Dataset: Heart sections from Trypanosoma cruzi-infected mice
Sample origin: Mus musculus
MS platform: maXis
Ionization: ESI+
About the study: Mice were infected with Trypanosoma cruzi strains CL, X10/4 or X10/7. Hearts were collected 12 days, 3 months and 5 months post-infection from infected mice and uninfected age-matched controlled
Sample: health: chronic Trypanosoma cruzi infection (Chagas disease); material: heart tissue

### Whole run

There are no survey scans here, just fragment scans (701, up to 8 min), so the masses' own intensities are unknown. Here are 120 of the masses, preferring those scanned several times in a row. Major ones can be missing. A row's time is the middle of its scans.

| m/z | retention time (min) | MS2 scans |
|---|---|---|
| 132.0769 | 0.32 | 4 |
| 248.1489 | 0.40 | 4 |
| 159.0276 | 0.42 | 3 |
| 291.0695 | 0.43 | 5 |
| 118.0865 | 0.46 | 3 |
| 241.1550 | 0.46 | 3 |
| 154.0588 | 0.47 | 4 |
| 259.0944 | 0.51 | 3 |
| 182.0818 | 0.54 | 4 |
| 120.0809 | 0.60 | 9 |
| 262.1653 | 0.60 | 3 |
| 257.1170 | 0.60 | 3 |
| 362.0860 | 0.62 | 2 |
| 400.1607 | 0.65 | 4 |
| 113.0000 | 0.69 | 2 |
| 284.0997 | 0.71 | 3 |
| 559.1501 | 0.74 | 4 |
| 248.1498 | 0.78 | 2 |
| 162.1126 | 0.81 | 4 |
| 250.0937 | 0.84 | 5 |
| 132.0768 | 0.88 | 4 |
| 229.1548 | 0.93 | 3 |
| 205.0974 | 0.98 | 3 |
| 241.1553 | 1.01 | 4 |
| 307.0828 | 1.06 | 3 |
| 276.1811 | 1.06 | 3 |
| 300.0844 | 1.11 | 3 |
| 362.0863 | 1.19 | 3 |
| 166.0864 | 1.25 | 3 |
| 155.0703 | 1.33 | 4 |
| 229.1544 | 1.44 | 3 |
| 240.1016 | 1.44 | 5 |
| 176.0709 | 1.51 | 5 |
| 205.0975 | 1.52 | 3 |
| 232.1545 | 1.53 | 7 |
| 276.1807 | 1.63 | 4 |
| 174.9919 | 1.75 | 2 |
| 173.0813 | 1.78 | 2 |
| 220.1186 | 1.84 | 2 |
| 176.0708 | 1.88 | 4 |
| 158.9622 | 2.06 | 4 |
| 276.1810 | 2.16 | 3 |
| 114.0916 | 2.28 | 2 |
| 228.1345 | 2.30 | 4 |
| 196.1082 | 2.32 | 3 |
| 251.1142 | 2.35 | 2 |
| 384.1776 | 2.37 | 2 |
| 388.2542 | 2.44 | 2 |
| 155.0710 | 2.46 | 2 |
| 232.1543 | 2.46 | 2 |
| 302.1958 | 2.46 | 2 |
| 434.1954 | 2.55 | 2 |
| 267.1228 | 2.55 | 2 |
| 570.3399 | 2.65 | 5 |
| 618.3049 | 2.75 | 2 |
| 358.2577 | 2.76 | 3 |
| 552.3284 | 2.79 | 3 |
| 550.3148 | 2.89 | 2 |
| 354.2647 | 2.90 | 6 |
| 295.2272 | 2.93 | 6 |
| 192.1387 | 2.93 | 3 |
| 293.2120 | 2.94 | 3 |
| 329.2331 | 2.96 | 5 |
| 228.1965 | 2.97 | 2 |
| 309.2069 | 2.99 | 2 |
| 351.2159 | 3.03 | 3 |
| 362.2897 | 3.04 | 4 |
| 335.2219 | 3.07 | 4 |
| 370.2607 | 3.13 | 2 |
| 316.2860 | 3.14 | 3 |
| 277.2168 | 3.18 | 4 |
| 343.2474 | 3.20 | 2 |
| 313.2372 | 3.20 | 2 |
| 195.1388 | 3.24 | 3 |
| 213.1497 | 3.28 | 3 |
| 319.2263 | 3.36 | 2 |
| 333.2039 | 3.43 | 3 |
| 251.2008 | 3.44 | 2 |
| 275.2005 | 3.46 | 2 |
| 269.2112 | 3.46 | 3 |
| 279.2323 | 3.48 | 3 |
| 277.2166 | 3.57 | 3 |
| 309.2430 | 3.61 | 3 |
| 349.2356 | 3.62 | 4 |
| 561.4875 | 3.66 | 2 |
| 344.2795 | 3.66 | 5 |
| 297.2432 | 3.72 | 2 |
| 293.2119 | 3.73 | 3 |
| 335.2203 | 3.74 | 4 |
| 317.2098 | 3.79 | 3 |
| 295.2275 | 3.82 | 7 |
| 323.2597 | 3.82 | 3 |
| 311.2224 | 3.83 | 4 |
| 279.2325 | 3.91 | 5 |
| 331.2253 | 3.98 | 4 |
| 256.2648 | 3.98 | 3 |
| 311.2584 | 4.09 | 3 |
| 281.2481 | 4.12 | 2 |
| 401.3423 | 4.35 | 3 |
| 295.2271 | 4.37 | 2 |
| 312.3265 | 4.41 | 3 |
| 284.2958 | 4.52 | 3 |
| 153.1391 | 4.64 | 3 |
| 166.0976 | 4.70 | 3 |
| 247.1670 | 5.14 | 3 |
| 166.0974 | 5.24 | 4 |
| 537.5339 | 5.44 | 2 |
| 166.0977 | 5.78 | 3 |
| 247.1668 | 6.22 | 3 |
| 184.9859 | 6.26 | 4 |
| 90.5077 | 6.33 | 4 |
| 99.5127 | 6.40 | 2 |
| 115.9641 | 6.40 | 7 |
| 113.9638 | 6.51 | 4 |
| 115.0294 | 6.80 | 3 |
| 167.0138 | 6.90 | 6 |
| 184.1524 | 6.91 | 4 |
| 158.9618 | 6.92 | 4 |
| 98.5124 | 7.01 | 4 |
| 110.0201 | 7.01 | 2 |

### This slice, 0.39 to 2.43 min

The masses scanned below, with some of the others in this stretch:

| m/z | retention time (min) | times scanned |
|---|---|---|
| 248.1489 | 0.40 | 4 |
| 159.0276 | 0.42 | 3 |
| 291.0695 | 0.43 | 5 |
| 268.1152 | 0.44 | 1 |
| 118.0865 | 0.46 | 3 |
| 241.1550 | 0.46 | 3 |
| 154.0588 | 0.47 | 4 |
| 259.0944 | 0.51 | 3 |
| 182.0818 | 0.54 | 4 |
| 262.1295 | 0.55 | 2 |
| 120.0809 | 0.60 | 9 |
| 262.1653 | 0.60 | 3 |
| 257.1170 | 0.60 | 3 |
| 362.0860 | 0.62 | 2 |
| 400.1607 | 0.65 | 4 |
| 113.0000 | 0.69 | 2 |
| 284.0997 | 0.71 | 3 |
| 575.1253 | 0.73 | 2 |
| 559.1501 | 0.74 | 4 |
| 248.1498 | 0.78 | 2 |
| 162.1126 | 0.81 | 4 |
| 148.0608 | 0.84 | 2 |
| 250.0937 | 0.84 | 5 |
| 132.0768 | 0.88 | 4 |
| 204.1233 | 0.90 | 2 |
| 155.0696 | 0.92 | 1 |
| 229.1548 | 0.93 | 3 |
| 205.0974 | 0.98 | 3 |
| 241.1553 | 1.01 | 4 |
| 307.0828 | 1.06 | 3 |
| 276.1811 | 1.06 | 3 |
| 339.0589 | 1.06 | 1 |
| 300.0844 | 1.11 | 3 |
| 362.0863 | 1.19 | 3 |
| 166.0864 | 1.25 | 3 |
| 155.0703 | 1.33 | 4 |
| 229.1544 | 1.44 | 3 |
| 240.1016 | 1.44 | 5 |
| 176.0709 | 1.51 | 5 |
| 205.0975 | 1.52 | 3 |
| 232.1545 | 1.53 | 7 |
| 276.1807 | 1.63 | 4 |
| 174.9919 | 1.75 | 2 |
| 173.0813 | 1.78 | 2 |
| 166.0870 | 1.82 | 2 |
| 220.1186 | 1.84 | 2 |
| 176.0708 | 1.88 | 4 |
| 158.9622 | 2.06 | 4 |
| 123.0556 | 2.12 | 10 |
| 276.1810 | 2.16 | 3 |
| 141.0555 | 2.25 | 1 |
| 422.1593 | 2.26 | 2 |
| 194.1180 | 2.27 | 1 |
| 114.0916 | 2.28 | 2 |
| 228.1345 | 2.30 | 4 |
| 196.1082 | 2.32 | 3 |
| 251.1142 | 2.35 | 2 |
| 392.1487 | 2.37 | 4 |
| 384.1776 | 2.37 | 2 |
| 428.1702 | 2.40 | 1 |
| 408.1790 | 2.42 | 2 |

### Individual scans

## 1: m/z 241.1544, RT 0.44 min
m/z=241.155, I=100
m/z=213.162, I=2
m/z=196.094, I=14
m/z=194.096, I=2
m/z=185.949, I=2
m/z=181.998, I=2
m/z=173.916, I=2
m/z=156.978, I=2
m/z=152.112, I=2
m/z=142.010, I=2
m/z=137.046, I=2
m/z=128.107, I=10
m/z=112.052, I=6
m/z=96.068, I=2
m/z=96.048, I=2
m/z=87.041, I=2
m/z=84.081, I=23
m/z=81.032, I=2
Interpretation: C12H21N2O3+; most likely C12H20N2O3 as [M+H]+. No structure assigned. A better scan would help confirm this.
Annotated peaks:
  81.032 = C5H5O+
  84.081 = C5H10N+
  128.107 = C7H14NO+
  213.162 = C11H21N2O2+ (CO lost)
  241.155 = precursor

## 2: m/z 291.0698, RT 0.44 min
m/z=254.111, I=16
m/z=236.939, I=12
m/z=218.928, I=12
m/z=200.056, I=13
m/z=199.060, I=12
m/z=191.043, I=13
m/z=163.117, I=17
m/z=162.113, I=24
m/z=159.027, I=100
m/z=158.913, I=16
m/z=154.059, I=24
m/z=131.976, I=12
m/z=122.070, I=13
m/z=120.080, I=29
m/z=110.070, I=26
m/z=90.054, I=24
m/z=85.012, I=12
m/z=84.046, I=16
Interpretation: [M+Na]+ of C10H12N4O5; best candidate, uncertain: Inosine, O=c1nc[nH]c2c1ncn2C1OC(CO)C(O)C1O. A better scan would help confirm this.
Annotated peaks:
  84.046 = C4H6NO+
  122.070 = C4H9N3Na+
  154.059 = C4H9N3NaO2+
  200.056 = C8H10NO5+ (C2H2N3Na lost)
Structure candidates for C10H12N4O5 [M+Na]+, most likely first:
  0.69 Inosine, O=c1nc[nH]c2c1ncn2C1OC(CO)C(O)C1O
  0.04 Allopurinol riboside, OCC1OC(n2ncc3c(O)ncnc32)C(O)C1O
  0.27 not listed

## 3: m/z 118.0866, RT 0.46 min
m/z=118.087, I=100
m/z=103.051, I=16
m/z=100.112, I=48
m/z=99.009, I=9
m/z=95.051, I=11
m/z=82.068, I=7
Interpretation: Best ion formula, uncertain: C5H12NO2+.

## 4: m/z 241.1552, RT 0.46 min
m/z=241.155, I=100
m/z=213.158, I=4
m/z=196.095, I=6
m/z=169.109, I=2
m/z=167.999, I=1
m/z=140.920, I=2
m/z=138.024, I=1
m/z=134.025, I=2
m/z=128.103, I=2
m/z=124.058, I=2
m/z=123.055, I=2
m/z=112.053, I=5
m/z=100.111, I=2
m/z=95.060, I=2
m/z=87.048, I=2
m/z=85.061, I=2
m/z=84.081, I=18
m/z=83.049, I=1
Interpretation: Best ion formula, uncertain: C12H21N2O3+.
Annotated peaks:
  83.049 = C5H7O+
  84.081 = C5H10N+
  95.060 = C5H7N2+
  100.111 = C6H14N+
  123.055 = C6H7N2O+
  241.155 = precursor

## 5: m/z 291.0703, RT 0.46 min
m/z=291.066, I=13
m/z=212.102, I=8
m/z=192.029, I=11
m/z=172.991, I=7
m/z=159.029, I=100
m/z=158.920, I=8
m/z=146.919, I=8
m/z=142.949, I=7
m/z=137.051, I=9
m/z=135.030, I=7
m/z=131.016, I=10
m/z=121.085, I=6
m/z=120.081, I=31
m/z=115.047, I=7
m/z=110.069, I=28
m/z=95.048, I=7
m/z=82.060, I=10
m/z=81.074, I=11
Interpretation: [M+Na]+ of C10H12N4O5; best candidate, uncertain: Inosine, O=c1nc[nH]c2c1ncn2C1OC(CO)C(O)C1O. Likely class: Purine nucleosides. A better scan would help confirm this.
Annotated peaks:
  115.047 = C2H8N2NaO2+
  120.081 = C8H10N+
  192.029 = C9H6NO4+ (CH6N3NaO lost)
Structure candidates for C10H12N4O5 [M+Na]+, most likely first:
  0.69 Inosine, O=c1nc[nH]c2c1ncn2C1OC(CO)C(O)C1O
  0.04 Allopurinol riboside, OCC1OC(n2ncc3c(O)ncnc32)C(O)C1O
  0.27 not listed

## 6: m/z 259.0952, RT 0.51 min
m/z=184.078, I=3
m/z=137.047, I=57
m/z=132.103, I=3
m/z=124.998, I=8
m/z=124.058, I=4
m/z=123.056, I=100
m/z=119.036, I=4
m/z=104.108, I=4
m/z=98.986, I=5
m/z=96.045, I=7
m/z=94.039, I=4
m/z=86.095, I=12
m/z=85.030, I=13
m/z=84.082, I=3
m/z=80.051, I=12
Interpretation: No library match. No confident formula. By mass alone: 86.095 C5H12N+, 80.051 C5H6N+.

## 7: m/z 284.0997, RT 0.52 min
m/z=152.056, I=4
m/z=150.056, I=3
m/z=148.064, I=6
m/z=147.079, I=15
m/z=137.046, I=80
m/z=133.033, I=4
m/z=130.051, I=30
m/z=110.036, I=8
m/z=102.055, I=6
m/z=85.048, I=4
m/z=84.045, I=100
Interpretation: Best ion formula, uncertain: C10H14N5O5+.
Annotated peaks:
  84.045 = C4H6NO+
  102.055 = C4H8NO2+
  110.036 = C4H4N3O+
  130.051 = C5H8NO3+
  137.046 = C5H5N4O+
Structure candidates for C10H13N5O5 [M+H]+, most likely first:
  0.11 Nc1ccc(NC(=O)CCC(N)C(=O)O)c([N+](=O)[O-])n1 (in silico)
  0.89 not listed

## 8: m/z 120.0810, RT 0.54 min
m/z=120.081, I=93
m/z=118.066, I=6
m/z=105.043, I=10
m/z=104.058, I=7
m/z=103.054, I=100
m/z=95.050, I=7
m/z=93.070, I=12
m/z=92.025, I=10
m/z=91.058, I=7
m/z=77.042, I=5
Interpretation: The ion is C8H10N+. A better scan would help confirm this.
Annotated peaks:
  93.070 = C7H9+ (HCN lost)
  103.054 = C8H7+ (NH3 lost)
  120.081 = precursor

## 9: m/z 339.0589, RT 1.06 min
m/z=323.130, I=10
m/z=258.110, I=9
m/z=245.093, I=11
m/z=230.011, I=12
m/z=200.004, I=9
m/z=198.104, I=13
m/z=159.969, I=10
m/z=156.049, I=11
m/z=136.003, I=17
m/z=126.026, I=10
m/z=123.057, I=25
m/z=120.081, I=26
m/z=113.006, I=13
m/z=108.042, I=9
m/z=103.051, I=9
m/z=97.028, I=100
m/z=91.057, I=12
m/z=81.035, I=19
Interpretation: Best ion formula, uncertain: C10H16N2O9P+.
Annotated peaks:
  81.035 = C5H5O+
  97.028 = C5H5O2+
  103.051 = C3H7N2O2+
  120.081 = C8H10N+
Structure candidates for C10H15N2O9P [M+H]+, most likely first:
  0.38 Cc1cn(C2OC(COP(=O)(O)O)C(O)C2O)c(=O)nc1O
  0.04 Cc1cc(=O)[nH]c(=O)n1C1OC(COP(=O)(O)O)C(O)C1O
  0.58 not listed

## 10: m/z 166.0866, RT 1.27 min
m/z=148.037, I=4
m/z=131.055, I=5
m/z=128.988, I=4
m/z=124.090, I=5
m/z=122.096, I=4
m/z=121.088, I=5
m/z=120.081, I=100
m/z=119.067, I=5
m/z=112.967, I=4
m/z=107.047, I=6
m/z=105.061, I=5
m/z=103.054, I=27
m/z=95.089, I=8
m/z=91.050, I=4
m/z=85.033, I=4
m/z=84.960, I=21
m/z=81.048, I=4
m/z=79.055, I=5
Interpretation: C9H12NO2+; most likely C9H11NO2 as [M+H]+. No structure assigned.
Annotated peaks:
  79.055 = C6H7+ (C3H5NO2 lost)
  103.054 = C8H7+ (CH5NO2 lost)
  120.081 = C8H10N+ (CH2O2 lost)
Structure candidates for C9H11NO2 [M+H]+, most likely first:
  0.12 Phenylalanine, NC(Cc1ccccc1)C(=O)O
  0.88 not listed

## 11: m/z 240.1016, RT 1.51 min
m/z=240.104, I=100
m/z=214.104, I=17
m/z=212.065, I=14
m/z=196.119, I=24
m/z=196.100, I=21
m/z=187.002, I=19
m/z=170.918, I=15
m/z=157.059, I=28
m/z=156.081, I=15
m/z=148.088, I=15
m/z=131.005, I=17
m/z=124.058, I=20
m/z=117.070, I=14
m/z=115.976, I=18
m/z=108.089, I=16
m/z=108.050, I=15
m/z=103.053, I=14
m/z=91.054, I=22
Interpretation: Best ion formula, uncertain: C15H14NO2+. A better scan would help confirm this. Much of the strong signal is not assigned to this ion.

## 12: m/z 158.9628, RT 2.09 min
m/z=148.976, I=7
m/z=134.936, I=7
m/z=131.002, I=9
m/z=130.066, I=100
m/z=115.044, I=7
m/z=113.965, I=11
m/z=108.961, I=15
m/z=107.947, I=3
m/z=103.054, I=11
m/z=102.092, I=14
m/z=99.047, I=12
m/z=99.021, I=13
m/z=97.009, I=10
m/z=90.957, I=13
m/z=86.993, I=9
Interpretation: Likely salt cluster ion. A better scan would help confirm this.

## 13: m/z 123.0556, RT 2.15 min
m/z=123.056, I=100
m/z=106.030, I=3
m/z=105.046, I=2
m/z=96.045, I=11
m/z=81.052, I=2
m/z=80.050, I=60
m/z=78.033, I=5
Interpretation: Likely Nicotinamide, NC(=O)c1cccnc1 (C6H6N2O, [M+H]+). Likely class: Pyridines and derivatives.
Annotated peaks:
  78.033 = C5H4N+ (CH3NO lost)
  80.050 = C5H6N+ (HNCO lost)
  96.045 = C5H6NO+ (HCN lost)
  106.030 = C6H4NO+ (NH3 lost)
  123.056 = precursor
Structure candidates for C6H6N2O [M+H]+, most likely first:
  0.90 Nicotinamide, NC(=O)c1cccnc1
  0.10 not listed

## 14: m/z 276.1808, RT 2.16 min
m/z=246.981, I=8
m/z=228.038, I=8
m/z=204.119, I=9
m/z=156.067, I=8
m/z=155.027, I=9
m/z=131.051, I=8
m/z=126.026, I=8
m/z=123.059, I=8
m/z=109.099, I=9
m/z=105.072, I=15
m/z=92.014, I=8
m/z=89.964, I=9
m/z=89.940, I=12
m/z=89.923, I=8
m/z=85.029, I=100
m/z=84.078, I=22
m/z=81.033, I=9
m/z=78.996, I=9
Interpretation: The ion is C13H26NO5+. A better scan would help confirm this.
Annotated peaks:
  81.033 = C5H5O+
  85.029 = C4H5O2+

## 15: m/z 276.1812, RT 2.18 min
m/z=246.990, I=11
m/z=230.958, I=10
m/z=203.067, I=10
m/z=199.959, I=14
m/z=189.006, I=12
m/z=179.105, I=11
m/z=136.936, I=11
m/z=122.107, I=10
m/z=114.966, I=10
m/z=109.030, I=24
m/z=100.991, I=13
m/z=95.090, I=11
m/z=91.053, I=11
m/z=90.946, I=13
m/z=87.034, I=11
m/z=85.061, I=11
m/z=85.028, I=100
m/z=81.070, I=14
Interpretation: Best ion formula, uncertain: C13H26NO5+.

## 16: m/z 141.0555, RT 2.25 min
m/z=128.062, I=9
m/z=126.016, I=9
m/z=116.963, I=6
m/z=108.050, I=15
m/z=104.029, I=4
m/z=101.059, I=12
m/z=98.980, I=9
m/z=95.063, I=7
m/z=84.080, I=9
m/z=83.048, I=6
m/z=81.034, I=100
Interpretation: C7H9O3+; most likely C7H8O3 as [M+H]+. No structure assigned.
Annotated peaks:
  81.034 = C5H5O+ (C2H4O2 lost)
  83.048 = C5H7O+ (C2H2O2 lost)
Structure candidates for C7H8O3 [M+H]+, most likely first:
  0.49 Furfuryl acetate, CC(=O)OCc1ccco1
  0.51 not listed

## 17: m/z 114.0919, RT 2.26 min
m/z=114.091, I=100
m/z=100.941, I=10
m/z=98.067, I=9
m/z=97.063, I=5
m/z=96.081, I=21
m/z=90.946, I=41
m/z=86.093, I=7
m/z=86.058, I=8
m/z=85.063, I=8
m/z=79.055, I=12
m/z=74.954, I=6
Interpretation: C6H12NO+; most likely C6H11NO as [M+H]+. No structure assigned.

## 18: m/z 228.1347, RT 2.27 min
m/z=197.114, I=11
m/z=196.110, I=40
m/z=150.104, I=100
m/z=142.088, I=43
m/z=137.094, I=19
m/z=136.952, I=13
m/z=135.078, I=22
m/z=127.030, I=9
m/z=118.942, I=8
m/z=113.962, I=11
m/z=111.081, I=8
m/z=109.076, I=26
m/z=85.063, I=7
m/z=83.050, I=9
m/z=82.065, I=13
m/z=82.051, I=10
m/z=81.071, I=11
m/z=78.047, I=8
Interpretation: Best ion formula, uncertain: C10H18N3O3+. A better scan would help confirm this.
Annotated peaks:
  81.071 = C6H9+
  82.065 = C5H8N+
  83.050 = C5H7O+
  109.076 = C6H9N2+
  142.088 = C7H12NO2+ (C3H6N2O lost)
  150.104 = C8H12N3+ (C2H6O3 lost)
  196.110 = C9H14N3O2+ (CH4O lost)

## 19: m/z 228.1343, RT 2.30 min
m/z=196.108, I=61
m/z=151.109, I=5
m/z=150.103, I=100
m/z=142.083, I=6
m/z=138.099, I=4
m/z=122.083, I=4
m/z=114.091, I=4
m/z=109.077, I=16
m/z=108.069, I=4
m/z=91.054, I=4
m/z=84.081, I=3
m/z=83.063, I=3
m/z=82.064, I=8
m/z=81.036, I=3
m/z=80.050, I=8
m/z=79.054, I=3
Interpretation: Best ion formula, uncertain: C10H18N3O3+. A better scan would help confirm this.
Annotated peaks:
  80.050 = C5H6N+
  82.064 = C5H8N+
  109.077 = C6H9N2+
  114.091 = C6H12NO+
  122.083 = C4H12NO3+
  150.103 = C8H12N3+ (C2H6O3 lost)
  196.108 = C9H14N3O2+ (CH4O lost)

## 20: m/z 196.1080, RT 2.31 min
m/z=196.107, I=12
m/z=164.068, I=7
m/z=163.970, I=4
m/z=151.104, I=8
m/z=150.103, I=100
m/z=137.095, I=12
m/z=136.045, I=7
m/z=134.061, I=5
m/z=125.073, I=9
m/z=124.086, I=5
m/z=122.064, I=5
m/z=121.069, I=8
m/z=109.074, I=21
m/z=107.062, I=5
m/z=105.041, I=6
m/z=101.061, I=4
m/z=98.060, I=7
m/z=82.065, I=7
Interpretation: C9H14N3O2+; most likely C9H13N3O2 as [M+H]+. No structure assigned. Likely class: Carboxylic acids and derivatives.
Annotated peaks:
  82.065 = C5H8N+
  98.060 = C5H8NO+ (C4H6N2O lost)
  101.061 = C5H9O2+ (C4H5N3 lost)
  107.062 = C6H7N2+ (C3H7NO2 lost)
  124.086 = C6H10N3+ (C3H4O2 lost)
  134.061 = C8H8NO+ (CH6N2O lost)
  150.103 = C8H12N3+ (CH2O2 lost)
  196.107 = precursor

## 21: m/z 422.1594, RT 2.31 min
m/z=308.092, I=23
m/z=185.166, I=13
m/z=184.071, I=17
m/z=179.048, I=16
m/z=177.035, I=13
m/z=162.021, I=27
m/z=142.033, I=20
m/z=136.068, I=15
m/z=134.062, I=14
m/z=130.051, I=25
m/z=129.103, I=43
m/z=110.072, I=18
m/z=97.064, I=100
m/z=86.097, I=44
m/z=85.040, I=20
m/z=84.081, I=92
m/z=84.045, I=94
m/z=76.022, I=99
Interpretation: Best ion formula, uncertain: C16H28N3O8S+. A better scan would help confirm this.
Annotated peaks:
  76.022 = C2H6NS+
  84.045 = C4H6NO+
  84.081 = C5H10N+
  85.040 = C3H5N2O+
  86.097 = C5H12N+
  97.064 = C6H9O+
  110.072 = C5H8N3+
  129.103 = C6H13N2O+
  130.051 = C5H8NO3+
  134.062 = C5H12NOS+
  162.021 = C5H8NO3S+
  184.071 = C7H10N3O3+
  185.166 = C10H21N2O+
  308.092 = C10H18N3O6S+

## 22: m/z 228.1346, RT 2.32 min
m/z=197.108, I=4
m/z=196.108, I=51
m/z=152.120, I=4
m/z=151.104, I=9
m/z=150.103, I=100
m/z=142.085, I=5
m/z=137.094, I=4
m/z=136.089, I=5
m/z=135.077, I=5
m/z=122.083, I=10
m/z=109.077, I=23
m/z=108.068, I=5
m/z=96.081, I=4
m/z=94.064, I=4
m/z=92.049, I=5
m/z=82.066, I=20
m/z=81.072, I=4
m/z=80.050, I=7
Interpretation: Best ion formula, uncertain: C10H18N3O3+. A better scan would help confirm this.
Annotated peaks:
  80.050 = C5H6N+
  82.066 = C5H8N+
  92.049 = C6H6N+
  94.064 = C6H8N+
  109.077 = C6H9N2+
  122.083 = C4H12NO3+
  135.077 = C4H11N2O3+ (C6H7N lost)
  142.085 = C7H12NO2+ (C3H6N2O lost)
  150.103 = C8H12N3+ (C2H6O3 lost)
  196.108 = C9H14N3O2+ (CH4O lost)

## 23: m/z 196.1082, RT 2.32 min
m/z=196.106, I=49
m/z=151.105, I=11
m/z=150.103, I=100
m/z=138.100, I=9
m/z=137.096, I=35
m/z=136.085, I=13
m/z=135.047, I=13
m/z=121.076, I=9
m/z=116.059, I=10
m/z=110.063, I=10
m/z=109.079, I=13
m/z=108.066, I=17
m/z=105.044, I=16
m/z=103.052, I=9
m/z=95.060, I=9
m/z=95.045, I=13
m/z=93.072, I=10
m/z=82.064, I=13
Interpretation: C9H14N3O2+; most likely C9H13N3O2 as [M+H]+. No structure assigned.
Annotated peaks:
  82.064 = C5H8N+
  95.060 = C5H7N2+
  105.044 = C6H5N2+ (C3H9NO2 lost)
  121.076 = C7H9N2+ (C2H5NO2 lost)
  136.085 = C7H10N3+ (C2H4O2 lost)
  150.103 = C8H12N3+ (CH2O2 lost)
  196.106 = precursor

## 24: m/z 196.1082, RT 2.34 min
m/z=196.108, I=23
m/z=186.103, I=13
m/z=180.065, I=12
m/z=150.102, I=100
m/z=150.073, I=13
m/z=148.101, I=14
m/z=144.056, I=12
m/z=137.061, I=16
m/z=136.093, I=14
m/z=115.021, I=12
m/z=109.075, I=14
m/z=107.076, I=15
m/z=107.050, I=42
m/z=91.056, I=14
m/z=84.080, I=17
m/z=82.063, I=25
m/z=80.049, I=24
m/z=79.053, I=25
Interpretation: C9H14N3O2+; most likely C9H13N3O2 as [M+H]+. No structure assigned.
Annotated peaks:
  79.053 = C6H7+
  80.049 = C5H6N+
  84.080 = C5H10N+
  91.056 = C7H7+
  107.050 = C7H7O+ (C2H7N3O lost)
  109.075 = C6H9N2+ (C3H5NO2 lost)
  137.061 = C8H9O2+ (CH5N3 lost)
  144.056 = C8H6N3+
  150.102 = C8H12N3+ (CH2O2 lost)
  196.108 = precursor

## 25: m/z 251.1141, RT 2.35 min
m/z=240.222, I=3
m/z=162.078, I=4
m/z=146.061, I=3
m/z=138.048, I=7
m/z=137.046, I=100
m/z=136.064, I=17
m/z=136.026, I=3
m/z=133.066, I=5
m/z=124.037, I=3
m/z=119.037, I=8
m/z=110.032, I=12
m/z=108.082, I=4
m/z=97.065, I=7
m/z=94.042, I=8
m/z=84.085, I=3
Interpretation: Best ion formula, uncertain: C11H15N4O3+.
Annotated peaks:
  97.065 = C6H9O+
  133.066 = C9H9O+
  137.046 = C5H5N4O+

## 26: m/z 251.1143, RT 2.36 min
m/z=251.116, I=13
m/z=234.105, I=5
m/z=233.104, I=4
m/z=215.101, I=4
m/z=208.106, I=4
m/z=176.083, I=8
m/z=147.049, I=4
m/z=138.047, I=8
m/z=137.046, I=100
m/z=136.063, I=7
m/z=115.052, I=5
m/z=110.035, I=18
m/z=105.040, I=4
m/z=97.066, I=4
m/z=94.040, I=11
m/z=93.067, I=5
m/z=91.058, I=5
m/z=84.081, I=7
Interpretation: C11H15N4O3+; most likely C11H14N4O3 as [M+H]+. No structure assigned.
Annotated peaks:
  84.081 = C5H10N+
  93.067 = C2H9N2O2+
  94.040 = C4H4N3+
  110.035 = C4H4N3O+
  137.046 = C5H5N4O+
  176.083 = C9H10N3O+ (C2H5NO2 lost)
  233.104 = C11H13N4O2+ (H2O lost)
  251.116 = precursor
Structure candidates for C11H14N4O3 [M+H]+, most likely first:
  0.08 Aristeromycin M, CC1CC(n2cnc3c(=O)[nH]cnc32)C(O)C1O
  0.03 O=c1[nH]cnc2c1ncn2C1CC(CO)C1CO
  0.89 not listed

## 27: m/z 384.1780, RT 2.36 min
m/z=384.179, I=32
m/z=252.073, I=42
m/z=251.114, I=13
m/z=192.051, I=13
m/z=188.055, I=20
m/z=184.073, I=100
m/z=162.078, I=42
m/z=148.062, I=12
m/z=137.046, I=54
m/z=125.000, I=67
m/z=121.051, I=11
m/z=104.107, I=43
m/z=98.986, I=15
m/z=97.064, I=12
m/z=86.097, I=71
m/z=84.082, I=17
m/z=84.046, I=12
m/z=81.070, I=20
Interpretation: A weak lead: LPC 7:1;O, C15H30NO8P, [M+H]+.
Annotated peaks:
  81.070 = C6H9+
  84.046 = C4H6NO+
  84.082 = C5H10N+
  86.097 = C5H12N+
  97.064 = C6H9O+
  98.986 = H4O4P+
  104.107 = C5H14NO+
  121.051 = C4H9O4+
  125.000 = C2H6O4P+
  137.046 = C4H9O5+
  148.062 = C5H10NO4+
  184.073 = C5H15NO4P+
  188.055 = C7H10NO5+
  384.179 = precursor

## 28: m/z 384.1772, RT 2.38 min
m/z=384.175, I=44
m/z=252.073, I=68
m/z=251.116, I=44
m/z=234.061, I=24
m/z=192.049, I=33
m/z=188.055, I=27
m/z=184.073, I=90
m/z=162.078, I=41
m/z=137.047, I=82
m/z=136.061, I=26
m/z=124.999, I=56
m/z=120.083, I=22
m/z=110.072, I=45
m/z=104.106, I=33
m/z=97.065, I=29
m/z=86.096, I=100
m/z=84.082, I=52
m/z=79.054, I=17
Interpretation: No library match. Ranked ion formulas (unconfirmed): C17H26N3O7+ 0.46. By mass alone: 104.106 C5H14NO+, 86.096 C5H12N+, 84.082 C5H10N+, 79.054 C6H7+.

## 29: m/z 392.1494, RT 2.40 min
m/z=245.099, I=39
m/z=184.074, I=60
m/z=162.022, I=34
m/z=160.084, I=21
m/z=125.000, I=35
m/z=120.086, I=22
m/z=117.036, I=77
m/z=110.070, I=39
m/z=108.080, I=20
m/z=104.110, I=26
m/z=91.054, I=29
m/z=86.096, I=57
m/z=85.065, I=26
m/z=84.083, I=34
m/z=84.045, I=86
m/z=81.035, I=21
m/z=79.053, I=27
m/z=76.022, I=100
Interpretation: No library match. No confident formula. By mass alone: 86.096 C5H12N+, 84.045 C4H6NO+.

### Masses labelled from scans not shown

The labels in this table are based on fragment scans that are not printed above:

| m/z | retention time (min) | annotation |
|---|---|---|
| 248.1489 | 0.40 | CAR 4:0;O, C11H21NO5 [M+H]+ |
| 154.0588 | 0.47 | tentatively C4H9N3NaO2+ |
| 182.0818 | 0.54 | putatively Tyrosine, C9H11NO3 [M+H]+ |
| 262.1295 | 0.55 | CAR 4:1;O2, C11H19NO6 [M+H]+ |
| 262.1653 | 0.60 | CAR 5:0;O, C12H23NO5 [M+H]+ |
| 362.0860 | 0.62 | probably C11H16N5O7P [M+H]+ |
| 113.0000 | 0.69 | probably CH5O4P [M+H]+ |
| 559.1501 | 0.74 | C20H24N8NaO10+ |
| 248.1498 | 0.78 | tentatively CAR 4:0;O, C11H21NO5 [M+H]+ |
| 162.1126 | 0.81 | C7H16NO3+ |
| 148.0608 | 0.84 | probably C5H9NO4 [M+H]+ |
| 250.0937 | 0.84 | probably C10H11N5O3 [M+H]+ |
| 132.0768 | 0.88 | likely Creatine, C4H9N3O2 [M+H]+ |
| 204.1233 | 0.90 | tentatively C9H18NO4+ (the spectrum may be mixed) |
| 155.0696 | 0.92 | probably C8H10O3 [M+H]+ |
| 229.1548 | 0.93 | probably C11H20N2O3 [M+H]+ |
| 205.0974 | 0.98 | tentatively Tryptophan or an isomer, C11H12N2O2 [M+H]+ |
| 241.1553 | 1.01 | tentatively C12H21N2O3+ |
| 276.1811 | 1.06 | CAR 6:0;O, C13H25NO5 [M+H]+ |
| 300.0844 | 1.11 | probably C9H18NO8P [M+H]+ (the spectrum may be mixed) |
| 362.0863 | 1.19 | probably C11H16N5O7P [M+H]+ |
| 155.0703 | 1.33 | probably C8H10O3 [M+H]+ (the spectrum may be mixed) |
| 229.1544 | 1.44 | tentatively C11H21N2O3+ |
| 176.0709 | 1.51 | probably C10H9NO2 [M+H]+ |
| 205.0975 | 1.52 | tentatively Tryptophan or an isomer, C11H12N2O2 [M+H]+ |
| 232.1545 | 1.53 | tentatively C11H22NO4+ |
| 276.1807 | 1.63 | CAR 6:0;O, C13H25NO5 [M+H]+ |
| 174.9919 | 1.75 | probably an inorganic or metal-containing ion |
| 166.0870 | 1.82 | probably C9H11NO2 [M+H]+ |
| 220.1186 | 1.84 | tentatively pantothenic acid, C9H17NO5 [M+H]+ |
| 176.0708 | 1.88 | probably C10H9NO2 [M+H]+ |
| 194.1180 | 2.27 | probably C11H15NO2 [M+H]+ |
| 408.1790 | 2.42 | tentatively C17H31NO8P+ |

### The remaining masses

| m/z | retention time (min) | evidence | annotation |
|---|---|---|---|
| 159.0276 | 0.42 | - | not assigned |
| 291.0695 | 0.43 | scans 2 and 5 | tentatively Inosine, C10H12N4O5 [M+Na]+ |
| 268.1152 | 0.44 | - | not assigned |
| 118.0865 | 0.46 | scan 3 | tentatively C5H12NO2+ |
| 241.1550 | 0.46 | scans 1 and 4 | probably C12H20N2O3 [M+H]+ |
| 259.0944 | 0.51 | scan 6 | not assigned |
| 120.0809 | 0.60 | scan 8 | probably C8H10N+ |
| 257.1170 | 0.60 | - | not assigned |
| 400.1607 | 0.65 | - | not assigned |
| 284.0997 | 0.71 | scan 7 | tentatively C10H14N5O5+ |
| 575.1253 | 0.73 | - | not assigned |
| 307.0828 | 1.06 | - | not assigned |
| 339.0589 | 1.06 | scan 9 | tentatively C10H16N2O9P+ |
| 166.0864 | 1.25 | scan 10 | probably C9H11NO2 [M+H]+ |
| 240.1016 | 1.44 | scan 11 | tentatively C15H14NO2+ (the spectrum may be mixed) |
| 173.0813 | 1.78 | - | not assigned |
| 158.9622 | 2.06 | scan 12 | probably a salt cluster ion |
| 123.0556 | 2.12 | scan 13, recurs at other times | likely Nicotinamide, C6H6N2O [M+H]+ (perhaps background, or a peak's tail) |
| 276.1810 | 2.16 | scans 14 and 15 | probably C13H26NO5+ |
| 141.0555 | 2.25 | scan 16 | probably C7H8O3 [M+H]+ |
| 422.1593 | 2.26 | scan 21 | tentatively C16H28N3O8S+ |
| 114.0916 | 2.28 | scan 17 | probably C6H11NO [M+H]+ |
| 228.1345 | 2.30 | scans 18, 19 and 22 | tentatively C10H18N3O3+ |
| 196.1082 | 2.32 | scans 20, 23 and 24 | probably C9H13N3O2 [M+H]+ |
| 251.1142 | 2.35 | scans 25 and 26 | probably C11H14N4O3 [M+H]+ |
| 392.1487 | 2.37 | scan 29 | not assigned |
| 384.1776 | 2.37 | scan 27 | tentatively LPC 7:1;O, C15H30NO8P [M+H]+ |
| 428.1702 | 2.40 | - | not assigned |